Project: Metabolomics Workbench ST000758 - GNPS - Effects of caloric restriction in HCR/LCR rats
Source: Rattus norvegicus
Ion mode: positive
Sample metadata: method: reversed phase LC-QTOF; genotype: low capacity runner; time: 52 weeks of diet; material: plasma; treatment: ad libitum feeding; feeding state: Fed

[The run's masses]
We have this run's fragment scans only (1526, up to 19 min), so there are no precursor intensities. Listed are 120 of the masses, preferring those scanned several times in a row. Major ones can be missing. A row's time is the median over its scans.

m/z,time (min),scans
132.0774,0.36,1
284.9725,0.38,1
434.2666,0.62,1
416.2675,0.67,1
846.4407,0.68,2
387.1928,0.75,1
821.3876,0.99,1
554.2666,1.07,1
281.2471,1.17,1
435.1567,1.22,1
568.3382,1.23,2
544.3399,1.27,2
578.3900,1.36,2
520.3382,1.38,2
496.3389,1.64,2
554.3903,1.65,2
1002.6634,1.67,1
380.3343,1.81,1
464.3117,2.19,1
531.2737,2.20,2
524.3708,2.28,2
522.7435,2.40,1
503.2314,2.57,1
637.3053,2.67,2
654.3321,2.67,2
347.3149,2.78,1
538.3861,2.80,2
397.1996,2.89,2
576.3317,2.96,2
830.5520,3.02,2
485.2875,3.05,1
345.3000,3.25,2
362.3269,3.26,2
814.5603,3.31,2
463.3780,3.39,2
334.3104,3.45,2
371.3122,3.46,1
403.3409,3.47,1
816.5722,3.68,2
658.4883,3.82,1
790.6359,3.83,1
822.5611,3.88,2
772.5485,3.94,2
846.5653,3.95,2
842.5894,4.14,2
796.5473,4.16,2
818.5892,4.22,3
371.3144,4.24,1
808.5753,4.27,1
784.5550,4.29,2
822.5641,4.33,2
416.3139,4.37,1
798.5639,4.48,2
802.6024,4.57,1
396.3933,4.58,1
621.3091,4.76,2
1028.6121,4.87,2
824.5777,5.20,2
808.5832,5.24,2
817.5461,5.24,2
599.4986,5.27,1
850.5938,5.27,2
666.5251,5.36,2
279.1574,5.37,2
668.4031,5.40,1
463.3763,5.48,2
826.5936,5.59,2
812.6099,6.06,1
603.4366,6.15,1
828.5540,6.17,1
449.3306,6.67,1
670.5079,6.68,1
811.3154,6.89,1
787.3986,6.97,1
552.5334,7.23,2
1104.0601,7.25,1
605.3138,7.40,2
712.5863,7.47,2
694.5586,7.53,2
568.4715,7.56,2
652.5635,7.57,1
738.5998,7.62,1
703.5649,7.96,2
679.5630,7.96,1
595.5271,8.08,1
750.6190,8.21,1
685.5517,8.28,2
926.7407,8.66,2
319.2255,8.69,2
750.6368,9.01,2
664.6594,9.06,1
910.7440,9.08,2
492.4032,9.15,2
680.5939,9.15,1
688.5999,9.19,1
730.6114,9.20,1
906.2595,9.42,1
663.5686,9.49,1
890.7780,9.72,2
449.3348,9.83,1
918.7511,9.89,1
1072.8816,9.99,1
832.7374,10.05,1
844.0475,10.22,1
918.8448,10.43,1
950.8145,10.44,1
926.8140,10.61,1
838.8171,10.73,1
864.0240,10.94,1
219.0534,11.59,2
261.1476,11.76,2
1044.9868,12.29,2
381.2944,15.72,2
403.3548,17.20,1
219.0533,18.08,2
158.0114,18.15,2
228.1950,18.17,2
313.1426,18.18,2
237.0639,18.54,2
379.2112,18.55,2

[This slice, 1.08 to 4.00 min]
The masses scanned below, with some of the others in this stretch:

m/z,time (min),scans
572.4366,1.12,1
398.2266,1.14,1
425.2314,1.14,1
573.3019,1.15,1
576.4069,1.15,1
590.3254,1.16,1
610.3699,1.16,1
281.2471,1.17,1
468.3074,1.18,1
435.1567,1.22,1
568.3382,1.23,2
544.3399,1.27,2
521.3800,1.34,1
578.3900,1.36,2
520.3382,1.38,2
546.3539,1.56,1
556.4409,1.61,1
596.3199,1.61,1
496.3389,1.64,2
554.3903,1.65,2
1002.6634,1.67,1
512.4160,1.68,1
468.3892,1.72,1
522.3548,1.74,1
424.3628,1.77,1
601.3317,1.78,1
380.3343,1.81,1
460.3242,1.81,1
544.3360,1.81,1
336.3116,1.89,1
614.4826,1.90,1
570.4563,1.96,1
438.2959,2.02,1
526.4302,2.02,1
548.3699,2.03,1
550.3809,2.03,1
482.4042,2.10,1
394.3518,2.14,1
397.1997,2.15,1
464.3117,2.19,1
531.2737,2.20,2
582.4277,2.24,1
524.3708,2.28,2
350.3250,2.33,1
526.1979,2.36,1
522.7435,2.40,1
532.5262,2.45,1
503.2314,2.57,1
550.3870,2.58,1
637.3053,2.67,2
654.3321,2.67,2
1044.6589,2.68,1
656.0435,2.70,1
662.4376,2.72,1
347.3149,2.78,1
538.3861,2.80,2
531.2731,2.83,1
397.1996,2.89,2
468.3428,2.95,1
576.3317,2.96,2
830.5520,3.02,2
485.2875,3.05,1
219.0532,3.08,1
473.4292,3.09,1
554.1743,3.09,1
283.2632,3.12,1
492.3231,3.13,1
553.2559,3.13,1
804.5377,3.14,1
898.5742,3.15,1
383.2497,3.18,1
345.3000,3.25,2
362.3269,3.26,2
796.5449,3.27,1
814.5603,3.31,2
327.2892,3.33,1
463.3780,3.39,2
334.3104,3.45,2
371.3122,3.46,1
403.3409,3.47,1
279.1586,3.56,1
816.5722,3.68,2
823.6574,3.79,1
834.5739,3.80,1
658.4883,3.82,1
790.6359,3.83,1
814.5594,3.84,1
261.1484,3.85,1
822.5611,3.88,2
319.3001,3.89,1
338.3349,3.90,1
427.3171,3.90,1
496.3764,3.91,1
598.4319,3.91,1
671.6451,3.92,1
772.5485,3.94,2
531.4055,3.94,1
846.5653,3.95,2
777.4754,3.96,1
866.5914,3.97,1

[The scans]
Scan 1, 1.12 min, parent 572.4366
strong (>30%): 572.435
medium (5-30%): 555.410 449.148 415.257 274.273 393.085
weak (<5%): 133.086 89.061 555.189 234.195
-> Ion formula C28H62NO10+; adduct and structure open. Estimated probability 0.98.
Fragment ions: m/z 572.435 precursor; m/z 555.410 C28H59O10+ (NH3 lost); m/z 415.257 C18H39O10+; m/z 274.273 C16H36NO2+; m/z 133.086 C6H13O3+; m/z 89.061 C4H9O2+

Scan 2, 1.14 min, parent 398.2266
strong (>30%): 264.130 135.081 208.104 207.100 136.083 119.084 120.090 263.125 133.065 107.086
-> By mass alone: 135.081 C9H11O+, 107.086 C8H11+.

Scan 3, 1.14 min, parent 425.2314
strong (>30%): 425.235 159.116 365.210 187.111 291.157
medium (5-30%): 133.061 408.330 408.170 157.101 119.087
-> Best ion formula, uncertain: C26H33O5+. This scan alone may not settle the call.

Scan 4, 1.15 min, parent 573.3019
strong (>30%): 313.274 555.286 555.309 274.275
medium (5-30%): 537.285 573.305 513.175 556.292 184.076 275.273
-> A weak lead: LPI 16:0, C25H49O12P, [M+H]+.

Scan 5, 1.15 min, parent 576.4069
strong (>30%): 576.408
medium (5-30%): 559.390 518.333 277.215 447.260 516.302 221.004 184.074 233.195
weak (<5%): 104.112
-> Ion formula C30H58NO9+; adduct and structure open. This scan alone may not settle the call.

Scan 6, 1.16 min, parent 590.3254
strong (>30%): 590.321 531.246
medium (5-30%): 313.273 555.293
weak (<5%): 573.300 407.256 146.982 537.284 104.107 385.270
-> Appears at about the same time as scan 4, and the two masses fit one molecule, C25H49O12P, as [M+H]+ there and [M+NH4]+ here. From this scan alone: A weak lead: LPC 22:6, C30H50NO7P, [M+Na]+. Estimated probability 0.61.
Fragment ions: m/z 590.321 precursor; m/z 531.246 C27H41NaO7P+ (C3H9N lost); m/z 313.273 C19H37O3+; m/z 146.982 C2H5NaO4P+; m/z 104.107 C5H14NO+

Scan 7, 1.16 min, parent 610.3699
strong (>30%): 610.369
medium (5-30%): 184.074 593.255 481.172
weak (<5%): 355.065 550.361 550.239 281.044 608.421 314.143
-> A weak lead: PC 21:1;O2, C29H56NO10P, [M+H]+. Estimated probability 0.59.
Fragment ions: m/z 610.369 precursor; m/z 184.074 C5H15NO4P+

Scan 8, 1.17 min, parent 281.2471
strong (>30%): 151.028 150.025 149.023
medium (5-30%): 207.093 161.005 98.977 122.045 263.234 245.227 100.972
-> Best ion formula, uncertain: C18H33O2+. This scan alone may not settle the call. Some main peaks are unassigned, so the spectrum may be mixed.

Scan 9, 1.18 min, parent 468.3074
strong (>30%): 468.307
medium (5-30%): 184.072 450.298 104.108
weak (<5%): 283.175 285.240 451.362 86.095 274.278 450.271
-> Level 3: LPC 14:0 | C22H46NO7P | [M+H]+.
Fragment ions: m/z 468.307 precursor; m/z 450.298 C22H45NO6P+ (H2O lost); m/z 184.072 C5H15NO4P+; m/z 104.108 C5H14NO+

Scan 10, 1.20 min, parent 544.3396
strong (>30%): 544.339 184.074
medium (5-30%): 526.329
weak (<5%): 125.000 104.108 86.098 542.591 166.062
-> [M+H]+ of LPC 20:4, C28H50NO7P (rule-based lipid annotation).
Fragment ions: m/z 544.339 precursor; m/z 526.329 C28H49NO6P+ (H2O lost); m/z 184.074 C5H15NO4P+; m/z 125.000 C2H6O4P+; m/z 104.108 C5H14NO+

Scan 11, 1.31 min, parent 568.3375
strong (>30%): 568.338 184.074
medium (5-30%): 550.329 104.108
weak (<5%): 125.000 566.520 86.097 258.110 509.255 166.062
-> lysophosphatidylcholine; LPC 22:6; C30H50NO7P; [M+H]+. Double-bond position and branching are not determined.
Fragment ions: m/z 568.338 precursor; m/z 550.329 C30H49NO6P+ (H2O lost); m/z 184.074 C5H15NO4P+; m/z 125.000 C2H6O4P+; m/z 104.108 C5H14NO+; m/z 86.097 C5H12N+

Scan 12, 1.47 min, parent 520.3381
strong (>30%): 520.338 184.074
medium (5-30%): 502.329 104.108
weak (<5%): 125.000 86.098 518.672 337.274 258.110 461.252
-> LPC 18:2, C26H50NO7P, [M+H]+; lysophosphatidylcholine by its class-specific fragments.
Fragment ions: m/z 520.338 precursor; m/z 502.329 C26H49NO6P+ (H2O lost); m/z 337.274 C21H37O3+; m/z 184.074 C5H15NO4P+; m/z 125.000 C2H6O4P+; m/z 104.108 C5H14NO+; m/z 86.098 C5H12N+

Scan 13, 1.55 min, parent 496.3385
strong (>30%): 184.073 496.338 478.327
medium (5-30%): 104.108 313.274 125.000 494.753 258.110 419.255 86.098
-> [M+H]+ of LPC 16:0, C24H50NO7P (rule-based lipid annotation).
Fragment ions: m/z 496.338 precursor; m/z 478.327 C24H49NO6P+ (H2O lost); m/z 419.255 C21H40O6P+; m/z 313.274 C19H37O3+; m/z 258.110 C8H21NO6P+; m/z 184.073 C5H15NO4P+; m/z 125.000 C2H6O4P+; m/z 104.108 C5H14NO+

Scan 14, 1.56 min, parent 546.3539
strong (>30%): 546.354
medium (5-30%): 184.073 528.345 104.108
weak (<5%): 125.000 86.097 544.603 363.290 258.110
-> Fragments are those of a lysophosphatidylcholine. Mass fits LPC 20:3, C28H52NO7P, as [M+H]+.
Fragment ions: m/z 546.354 precursor; m/z 528.345 C28H51NO6P+ (H2O lost); m/z 184.073 C5H15NO4P+; m/z 125.000 C2H6O4P+; m/z 104.108 C5H14NO+; m/z 86.097 C5H12N+

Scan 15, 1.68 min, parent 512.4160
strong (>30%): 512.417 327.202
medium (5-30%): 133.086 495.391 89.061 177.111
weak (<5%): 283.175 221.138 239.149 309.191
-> Ion C26H58NO8+, likely [M+NH4]+ of C26H54O8; structure open. Estimated probability 0.97. Class: Organooxygen compounds.
Possible structures for C26H54O8 [M+NH4]+ (probability): Dodecylheptaglycol, CCCCCCCCCCCCOCCOCCOCCOCCOCCOCCOCCO (0.18); CCCCCCCCCCC(C)OCCOCCOCCOCCOCCOCCOCCO (in silico) (0.07); CCCCCCCC(CCCC)OCCOCCOCCOCCOCCOCCOCCO (0.06); other (0.69)
Fragment ions: m/z 512.417 precursor; m/z 495.391 C26H55O8+ (NH3 lost); m/z 327.202 C14H31O8+; m/z 283.175 C12H27O7+; m/z 133.086 C6H13O3+; m/z 89.061 C4H9O2+

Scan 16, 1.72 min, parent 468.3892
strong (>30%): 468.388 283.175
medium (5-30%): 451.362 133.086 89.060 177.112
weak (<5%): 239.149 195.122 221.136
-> Ion C24H54NO7+, likely [M+NH4]+ of C24H50O7; structure open. Estimated probability 0.98. Class: Organooxygen compounds.
Possible structures for C24H50O7 [M+NH4]+ (probability): Hexaethylene glycol monododecyl ether, CCCCCCCCCCCCOCCOCCOCCOCCOCCOCCO (0.45); CCCCCCCCCCC(C)OCCOCCOCCOCCOCCOCCO (in silico) (0.04); CCCCCCCC(CCCC)OCCOCCOCCOCCOCCOCCO (0.03); other (0.48)
Fragment ions: m/z 468.388 precursor; m/z 451.362 C24H51O7+ (NH3 lost); m/z 283.175 C12H27O7+

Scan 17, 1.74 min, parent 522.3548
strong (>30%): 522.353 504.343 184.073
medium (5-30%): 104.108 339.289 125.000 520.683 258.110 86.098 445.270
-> [M+H]+ of LPC 18:1, C26H52NO7P (rule-based lipid annotation). The chain is known only by its carbons and double bonds.
Fragment ions: m/z 522.353 precursor; m/z 504.343 C26H51NO6P+ (H2O lost); m/z 445.270 C23H42O6P+; m/z 339.289 C21H39O3+; m/z 258.110 C8H21NO6P+; m/z 184.073 C5H15NO4P+; m/z 125.000 C2H6O4P+; m/z 104.108 C5H14NO+

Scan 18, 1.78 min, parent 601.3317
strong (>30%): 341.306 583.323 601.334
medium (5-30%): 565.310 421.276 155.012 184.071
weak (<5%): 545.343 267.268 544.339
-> Probably LPI 18:0, C27H53O12P, as [M+H]+. Estimated probability 0.81.
Fragment ions: m/z 601.334 precursor; m/z 583.323 C27H52O11P+ (H2O lost); m/z 545.343 C25H54O10P+ (C2O2 lost); m/z 341.306 C21H41O3+; m/z 267.268 C18H35O+

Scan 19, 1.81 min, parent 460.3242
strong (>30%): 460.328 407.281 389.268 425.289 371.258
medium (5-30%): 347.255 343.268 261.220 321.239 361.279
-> Ion formula C24H46NO7+; adduct and structure open. Estimated probability 0.91.
Fragment ions: m/z 460.328 precursor; m/z 425.289 C24H41O6+ (H2O + NH3 lost); m/z 407.281 C24H39O5+ (2 H2O + NH3 lost); m/z 389.268 C24H37O4+; m/z 371.258 C24H35O3+

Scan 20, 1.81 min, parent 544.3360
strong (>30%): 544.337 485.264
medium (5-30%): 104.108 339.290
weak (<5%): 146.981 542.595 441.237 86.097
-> Appears at about the same time as scan 17, and the two masses fit one molecule, C26H52NO7P, as [M+H]+ there and [M+Na]+ here. C26H52NO7P, [M+Na]+: LPC 18:1 or an isomer (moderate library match).
Fragment ions: m/z 544.337 precursor; m/z 485.264 C23H43NaO7P+ (C3H9N lost); m/z 441.237 C21H39NaO6P+; m/z 339.290 C21H39O3+; m/z 146.981 C2H5NaO4P+; m/z 104.108 C5H14NO+; m/z 86.097 C5H12N+

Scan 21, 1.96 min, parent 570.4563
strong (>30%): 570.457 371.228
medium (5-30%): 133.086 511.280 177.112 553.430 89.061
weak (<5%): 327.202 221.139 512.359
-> Ion C29H64NO9+, likely [M+NH4]+ of C29H60O9; structure open. Estimated probability 0.96. Class: Organooxygen compounds.
Possible structures for C29H60O9 [M+NH4]+ (probability): CCCCCCCCCCCC(C)OCCOCCOCCOCCOCCOCCOCCOCCO (0.23); CCCCCCCCCCCCCOCCOCCOCCOCCOCCOCCOCCOCCO (0.06); CCCCCCC(CCCCCC)OCCOCCOCCOCCOCCOCCOCCOCCO (in silico) (0.03); other (0.68)
Fragment ions: m/z 570.457 precursor; m/z 553.430 C29H61O9+ (NH3 lost); m/z 371.228 C16H35O9+; m/z 327.202 C14H31O8+; m/z 221.139 C10H21O5+; m/z 177.112 C8H17O4+; m/z 133.086 C6H13O3+

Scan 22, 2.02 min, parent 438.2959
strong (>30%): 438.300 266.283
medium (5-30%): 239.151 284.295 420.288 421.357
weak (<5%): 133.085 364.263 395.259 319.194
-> C21H44NO6P, [M+H]+: LPE O-16:1 or an isomer (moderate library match).
Fragment ions: m/z 438.300 precursor; m/z 420.288 C21H43NO5P+ (H2O lost); m/z 284.295 C18H38NO+; m/z 266.283 C18H36N+

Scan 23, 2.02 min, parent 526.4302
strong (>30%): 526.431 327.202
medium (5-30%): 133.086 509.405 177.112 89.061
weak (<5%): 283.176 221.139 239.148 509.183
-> Ion C27H60NO8+, likely [M+NH4]+ of C27H56O8; structure open. Estimated probability 0.92. Class: Organooxygen compounds.
Fragment ions: m/z 526.431 precursor; m/z 509.405 C27H57O8+ (NH3 lost); m/z 327.202 C14H31O8+; m/z 283.176 C12H27O7+

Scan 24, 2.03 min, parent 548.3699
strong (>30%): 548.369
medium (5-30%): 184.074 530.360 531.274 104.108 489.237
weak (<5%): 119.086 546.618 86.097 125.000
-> lysophosphatidylcholine; LPC 20:2; C28H54NO7P; [M+H]+.
Fragment ions: m/z 548.369 precursor; m/z 530.360 C28H53NO6P+ (H2O lost); m/z 184.074 C5H15NO4P+; m/z 119.086 C9H11+; m/z 104.108 C5H14NO+; m/z 86.097 C5H12N+

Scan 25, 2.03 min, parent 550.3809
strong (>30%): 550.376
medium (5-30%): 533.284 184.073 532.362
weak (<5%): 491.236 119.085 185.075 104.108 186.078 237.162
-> By mass alone: 119.085 C9H11+, 104.108 C5H14NO+. Commonly read as 104.108 (choline), though other structures fit.

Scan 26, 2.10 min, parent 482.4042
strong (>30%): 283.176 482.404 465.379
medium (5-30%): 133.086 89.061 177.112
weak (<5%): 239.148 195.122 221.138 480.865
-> Ion C25H56NO7+, likely [M+NH4]+ of C25H52O7; structure open. Estimated probability 0.94.
Possible structures for C25H52O7 [M+NH4]+ (probability): CCCCCCCCCCCCCOCCOCCOCCOCCOCCOCCO (0.22); CCCCCCCCCCCC(C)OCCOCCOCCOCCOCCOCCO (in silico) (0.10); other (0.68)
Fragment ions: m/z 482.404 precursor; m/z 465.379 C25H53O7+ (NH3 lost); m/z 283.176 C12H27O7+; m/z 239.148 C10H23O6+

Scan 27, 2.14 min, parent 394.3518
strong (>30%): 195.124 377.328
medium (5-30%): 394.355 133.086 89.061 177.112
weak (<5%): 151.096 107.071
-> Ion C21H48NO5+, likely [M+NH4]+ of C21H44O5; structure open. Estimated probability 0.95.
Possible structures for C21H44O5 [M+NH4]+ (probability): 2-[2-[2-(2-tridecoxyethoxy)ethoxy]ethoxy]ethanol, CCCCCCCCCCCCCOCCOCCOCCOCCO (0.26); 2-[2-[2-[2-(11-methyldodecoxy)ethoxy]ethoxy]ethoxy]ethanol, CC(C)CCCCCCCCCCOCCOCCOCCOCCO (0.03); other (0.71)
Fragment ions: m/z 394.355 precursor; m/z 377.328 C21H45O5+ (NH3 lost); m/z 195.124 C8H19O5+

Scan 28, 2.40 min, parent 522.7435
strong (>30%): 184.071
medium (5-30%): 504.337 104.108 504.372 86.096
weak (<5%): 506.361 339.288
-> By mass alone: 104.108 C5H14NO+, 86.096 C5H12N+. Commonly read as 104.108 (choline), though other structures fit.

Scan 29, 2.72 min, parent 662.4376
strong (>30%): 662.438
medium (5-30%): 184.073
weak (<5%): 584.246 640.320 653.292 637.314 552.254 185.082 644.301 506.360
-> Ion C34H65NO9P+, likely [M+H]+ of C34H64NO9P; structure open. Estimated probability 0.72.
Fragment ions: m/z 662.438 precursor; m/z 184.073 C5H15NO4P+

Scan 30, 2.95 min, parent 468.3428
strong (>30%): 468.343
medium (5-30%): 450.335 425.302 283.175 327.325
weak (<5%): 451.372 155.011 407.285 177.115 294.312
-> Ion formula C23H51NO6P+; adduct and structure open. Estimated probability 0.99. Class: Glycerophospholipids.
Fragment ions: m/z 468.343 precursor; m/z 450.335 C23H49NO5P+ (H2O lost); m/z 425.302 C21H46O6P+ (C2H5N lost); m/z 327.325 C21H43O2+; m/z 155.011 C3H8O5P+

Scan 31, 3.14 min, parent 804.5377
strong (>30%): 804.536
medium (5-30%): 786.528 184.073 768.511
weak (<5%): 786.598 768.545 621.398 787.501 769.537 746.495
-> Ion C42H79NO11P+, likely [M+H]+ of C42H78NO11P; structure open. Estimated probability 0.81.
Possible structures for C42H78NO11P [M+H]+ (probability): CCCCCCCCCCCCCCCC(=O)OC(COC(=O)CC=CCC1C(O)CC(O)C1C=CC(O)CCCCC)COP(=O)([O-])OCC[N+](C)(C)C (0.07); CCCCCCCCCCCCCCCC(=O)OCC(COP(=O)([O-])OCC[N+](C)(C)C)OC(=O)CC=CCC1C(O)CC(O)C1C=CC(O)CCCCC (0.04); other (0.89)
Fragment ions: m/z 804.536 precursor; m/z 786.528 C42H77NO10P+ (H2O lost); m/z 746.495 C39H73NO10P+ (C3H6O lost); m/z 184.073 C5H15NO4P+

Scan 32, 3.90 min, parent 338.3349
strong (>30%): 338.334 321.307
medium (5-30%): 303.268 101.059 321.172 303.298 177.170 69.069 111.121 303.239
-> Mass differences fit H2O + NH3 to 303.298. By mass alone: 69.069 C5H9+.

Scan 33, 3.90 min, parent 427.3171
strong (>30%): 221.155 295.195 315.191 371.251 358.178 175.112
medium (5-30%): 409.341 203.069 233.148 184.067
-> Best ion formula, uncertain: C28H43O3+. This scan alone may not settle the call.

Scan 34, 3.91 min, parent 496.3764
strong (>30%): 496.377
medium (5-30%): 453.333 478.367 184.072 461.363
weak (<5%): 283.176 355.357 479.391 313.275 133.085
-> Ion formula C25H55NO6P+; adduct and structure open. Estimated probability 0.93.
Fragment ions: m/z 496.377 precursor; m/z 478.367 C25H53NO5P+ (H2O lost); m/z 453.333 C23H50O6P+ (C2H5N lost); m/z 355.357 C23H47O2+; m/z 313.275 C19H37O3+

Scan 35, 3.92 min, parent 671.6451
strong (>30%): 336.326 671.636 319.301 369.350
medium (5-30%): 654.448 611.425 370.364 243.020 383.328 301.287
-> Ion formula C44H83N2O2+; adduct and structure open. This scan alone may not settle the call. Estimated probability 0.95.
Fragment ions: m/z 336.326 C22H42NO+; m/z 319.301 C22H39O+; m/z 301.287 C17H37N2O2+

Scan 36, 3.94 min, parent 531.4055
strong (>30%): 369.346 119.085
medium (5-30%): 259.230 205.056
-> Best ion formula, uncertain: C33H55O5+. This scan alone may not settle the call.

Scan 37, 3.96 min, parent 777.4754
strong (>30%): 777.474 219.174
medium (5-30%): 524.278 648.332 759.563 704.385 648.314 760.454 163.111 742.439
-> Mass differences fit NH3 to 760.454, H2O + NH3 to 742.439.

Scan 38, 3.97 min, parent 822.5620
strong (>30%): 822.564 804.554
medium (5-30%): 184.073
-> Probably PC 38:6;O, C46H80NO9P, as [M+H]+. Estimated probability 0.82.
Fragment ions: m/z 822.564 precursor; m/z 804.554 C46H79NO8P+ (H2O lost); m/z 184.073 C5H15NO4P+

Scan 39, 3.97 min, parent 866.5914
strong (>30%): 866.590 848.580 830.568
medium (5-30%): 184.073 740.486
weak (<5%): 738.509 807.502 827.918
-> A weak lead: PC 40:6;O2, C48H84NO10P, [M+H]+. Estimated probability 0.59.
Fragment ions: m/z 866.590 precursor; m/z 848.580 C48H83NO9P+ (H2O lost); m/z 830.568 C48H81NO8P+ (2 H2O lost); m/z 740.486 C40H71NO9P+; m/z 184.073 C5H15NO4P+

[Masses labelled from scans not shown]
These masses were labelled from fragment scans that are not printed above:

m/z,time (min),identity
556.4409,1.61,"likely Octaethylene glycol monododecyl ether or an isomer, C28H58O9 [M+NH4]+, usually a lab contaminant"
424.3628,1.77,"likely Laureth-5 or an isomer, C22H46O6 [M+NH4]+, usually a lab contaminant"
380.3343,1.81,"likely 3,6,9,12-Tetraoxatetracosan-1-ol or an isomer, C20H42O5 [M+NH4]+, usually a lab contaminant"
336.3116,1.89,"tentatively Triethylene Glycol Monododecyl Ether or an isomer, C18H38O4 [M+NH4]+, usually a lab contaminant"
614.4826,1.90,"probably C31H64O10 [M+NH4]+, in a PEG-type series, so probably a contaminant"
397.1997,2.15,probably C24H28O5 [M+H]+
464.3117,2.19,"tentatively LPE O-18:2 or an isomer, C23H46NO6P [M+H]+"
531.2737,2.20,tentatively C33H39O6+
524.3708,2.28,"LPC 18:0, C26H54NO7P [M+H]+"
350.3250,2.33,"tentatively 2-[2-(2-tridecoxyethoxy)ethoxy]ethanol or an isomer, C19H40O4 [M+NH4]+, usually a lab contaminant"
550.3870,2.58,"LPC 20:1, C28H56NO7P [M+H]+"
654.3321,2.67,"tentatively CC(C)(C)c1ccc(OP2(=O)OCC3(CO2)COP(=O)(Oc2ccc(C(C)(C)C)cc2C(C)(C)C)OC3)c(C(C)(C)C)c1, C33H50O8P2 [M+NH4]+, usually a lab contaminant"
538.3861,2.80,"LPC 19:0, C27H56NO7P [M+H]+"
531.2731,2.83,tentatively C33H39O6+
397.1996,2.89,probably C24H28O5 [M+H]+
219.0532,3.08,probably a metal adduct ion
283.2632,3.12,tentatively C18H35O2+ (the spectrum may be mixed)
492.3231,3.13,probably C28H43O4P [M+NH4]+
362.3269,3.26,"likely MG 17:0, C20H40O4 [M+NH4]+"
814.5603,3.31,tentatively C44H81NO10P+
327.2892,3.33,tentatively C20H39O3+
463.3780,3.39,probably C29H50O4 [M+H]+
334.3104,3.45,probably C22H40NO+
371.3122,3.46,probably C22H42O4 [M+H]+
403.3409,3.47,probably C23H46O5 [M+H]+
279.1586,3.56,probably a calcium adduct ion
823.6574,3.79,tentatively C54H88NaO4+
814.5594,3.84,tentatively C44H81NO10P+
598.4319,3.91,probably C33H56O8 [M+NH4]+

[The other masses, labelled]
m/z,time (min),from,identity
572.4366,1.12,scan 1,C28H62NO10+
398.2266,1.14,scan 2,no label
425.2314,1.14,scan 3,tentatively C26H33O5+
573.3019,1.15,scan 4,"tentatively LPI 16:0, C25H49O12P [M+H]+"
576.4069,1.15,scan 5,probably C30H58NO9+
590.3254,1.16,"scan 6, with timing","tentatively LPC 22:6, C30H50NO7P [M+Na]+, though it may just be [M+NH4]+ of the molecule that gives 573.3019 (tentatively LPI 16:0)"
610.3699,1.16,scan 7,"tentatively PC 21:1;O2, C29H56NO10P [M+H]+"
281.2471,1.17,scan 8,tentatively C18H33O2+ (the spectrum may be mixed)
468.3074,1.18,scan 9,"LPC 14:0, C22H46NO7P [M+H]+"
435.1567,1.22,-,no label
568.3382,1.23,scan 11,"LPC 22:6, C30H50NO7P [M+H]+"
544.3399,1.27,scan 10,"LPC 20:4, C28H50NO7P [M+H]+"
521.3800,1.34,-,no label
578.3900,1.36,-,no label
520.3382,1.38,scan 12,"LPC 18:2, C26H50NO7P [M+H]+"
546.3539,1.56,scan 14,"LPC 20:3, C28H52NO7P [M+H]+"
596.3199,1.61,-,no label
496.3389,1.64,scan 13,"LPC 16:0, C24H50NO7P [M+H]+"
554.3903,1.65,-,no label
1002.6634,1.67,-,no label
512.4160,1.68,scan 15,"probably C26H54O8 [M+NH4]+, in a PEG-type series, so probably a contaminant"
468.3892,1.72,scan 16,"probably C24H50O7 [M+NH4]+, in a PEG-type series, so probably a contaminant"
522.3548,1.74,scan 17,"LPC 18:1, C26H52NO7P [M+H]+"
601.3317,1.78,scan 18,"likely LPI 18:0, C27H53O12P [M+H]+"
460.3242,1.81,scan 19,C24H46NO7+
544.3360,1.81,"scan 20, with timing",probably [M+Na]+ of the molecule that gives 522.3548 (LPC 18:1)
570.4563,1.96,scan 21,"probably C29H60O9 [M+NH4]+, in a PEG-type series, so probably a contaminant"
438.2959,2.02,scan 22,"tentatively LPE O-16:1 or an isomer, C21H44NO6P [M+H]+"
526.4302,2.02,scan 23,"probably C27H56O8 [M+NH4]+, in a PEG-type series, so probably a contaminant"
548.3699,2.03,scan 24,"LPC 20:2, C28H54NO7P [M+H]+"
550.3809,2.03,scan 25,no label
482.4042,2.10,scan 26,"probably C25H52O7 [M+NH4]+, in a PEG-type series, so probably a contaminant"
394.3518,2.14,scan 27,probably C21H44O5 [M+NH4]+
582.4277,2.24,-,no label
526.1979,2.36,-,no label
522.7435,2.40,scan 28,no label
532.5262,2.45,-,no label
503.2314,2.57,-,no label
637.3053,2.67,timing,"probably [M+H]+ of the molecule that gives 654.3321 (C33H50O8P2), usually a lab contaminant"
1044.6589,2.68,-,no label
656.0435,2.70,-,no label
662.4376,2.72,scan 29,probably C34H64NO9P [M+H]+
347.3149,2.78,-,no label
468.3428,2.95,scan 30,C23H51NO6P+
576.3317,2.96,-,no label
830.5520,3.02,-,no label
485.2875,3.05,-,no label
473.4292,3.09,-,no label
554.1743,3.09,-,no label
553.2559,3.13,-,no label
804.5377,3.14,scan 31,probably C42H78NO11P [M+H]+
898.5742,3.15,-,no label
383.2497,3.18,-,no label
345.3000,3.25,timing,probably [M+H]+ of the molecule that gives 362.3269 (likely MG 17:0)
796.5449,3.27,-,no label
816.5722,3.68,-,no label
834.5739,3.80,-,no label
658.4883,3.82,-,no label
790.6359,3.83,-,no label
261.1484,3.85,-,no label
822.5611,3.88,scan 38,"likely PC 38:6;O, C46H80NO9P [M+H]+"
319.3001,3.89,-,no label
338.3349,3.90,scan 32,no label
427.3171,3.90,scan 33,tentatively C28H43O3+
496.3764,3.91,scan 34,C25H55NO6P+
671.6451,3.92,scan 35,probably C44H83N2O2+
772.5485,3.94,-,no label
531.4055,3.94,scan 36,tentatively C33H55O5+
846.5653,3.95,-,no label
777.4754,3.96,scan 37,no label
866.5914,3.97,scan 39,"tentatively PC 40:6;O2, C48H84NO10P [M+H]+"

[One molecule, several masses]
- At 1.74 min, 2 masses probably come from one molecule, LPC 18:1 (C26H52NO7P): 522.3548 [M+H]+ and 544.3360 [M+Na]+.
- At 2.67 min, 2 masses probably come from one molecule, tentatively CC(C)(C)c1ccc(OP2(=O)OCC3(CO2)COP(=O)(Oc2ccc(C(C)(C)C)cc2C(C)(C)C)OC3)c(C(C)(C)C)c1 (C33H50O8P2), usually a lab contaminant: 654.3321 [M+NH4]+ and 637.3053 [M+H]+.
- At 3.26 min, 2 masses probably come from one molecule, likely MG 17:0 (C20H40O4): 362.3269 [M+NH4]+ and 345.3000 [M+H]+.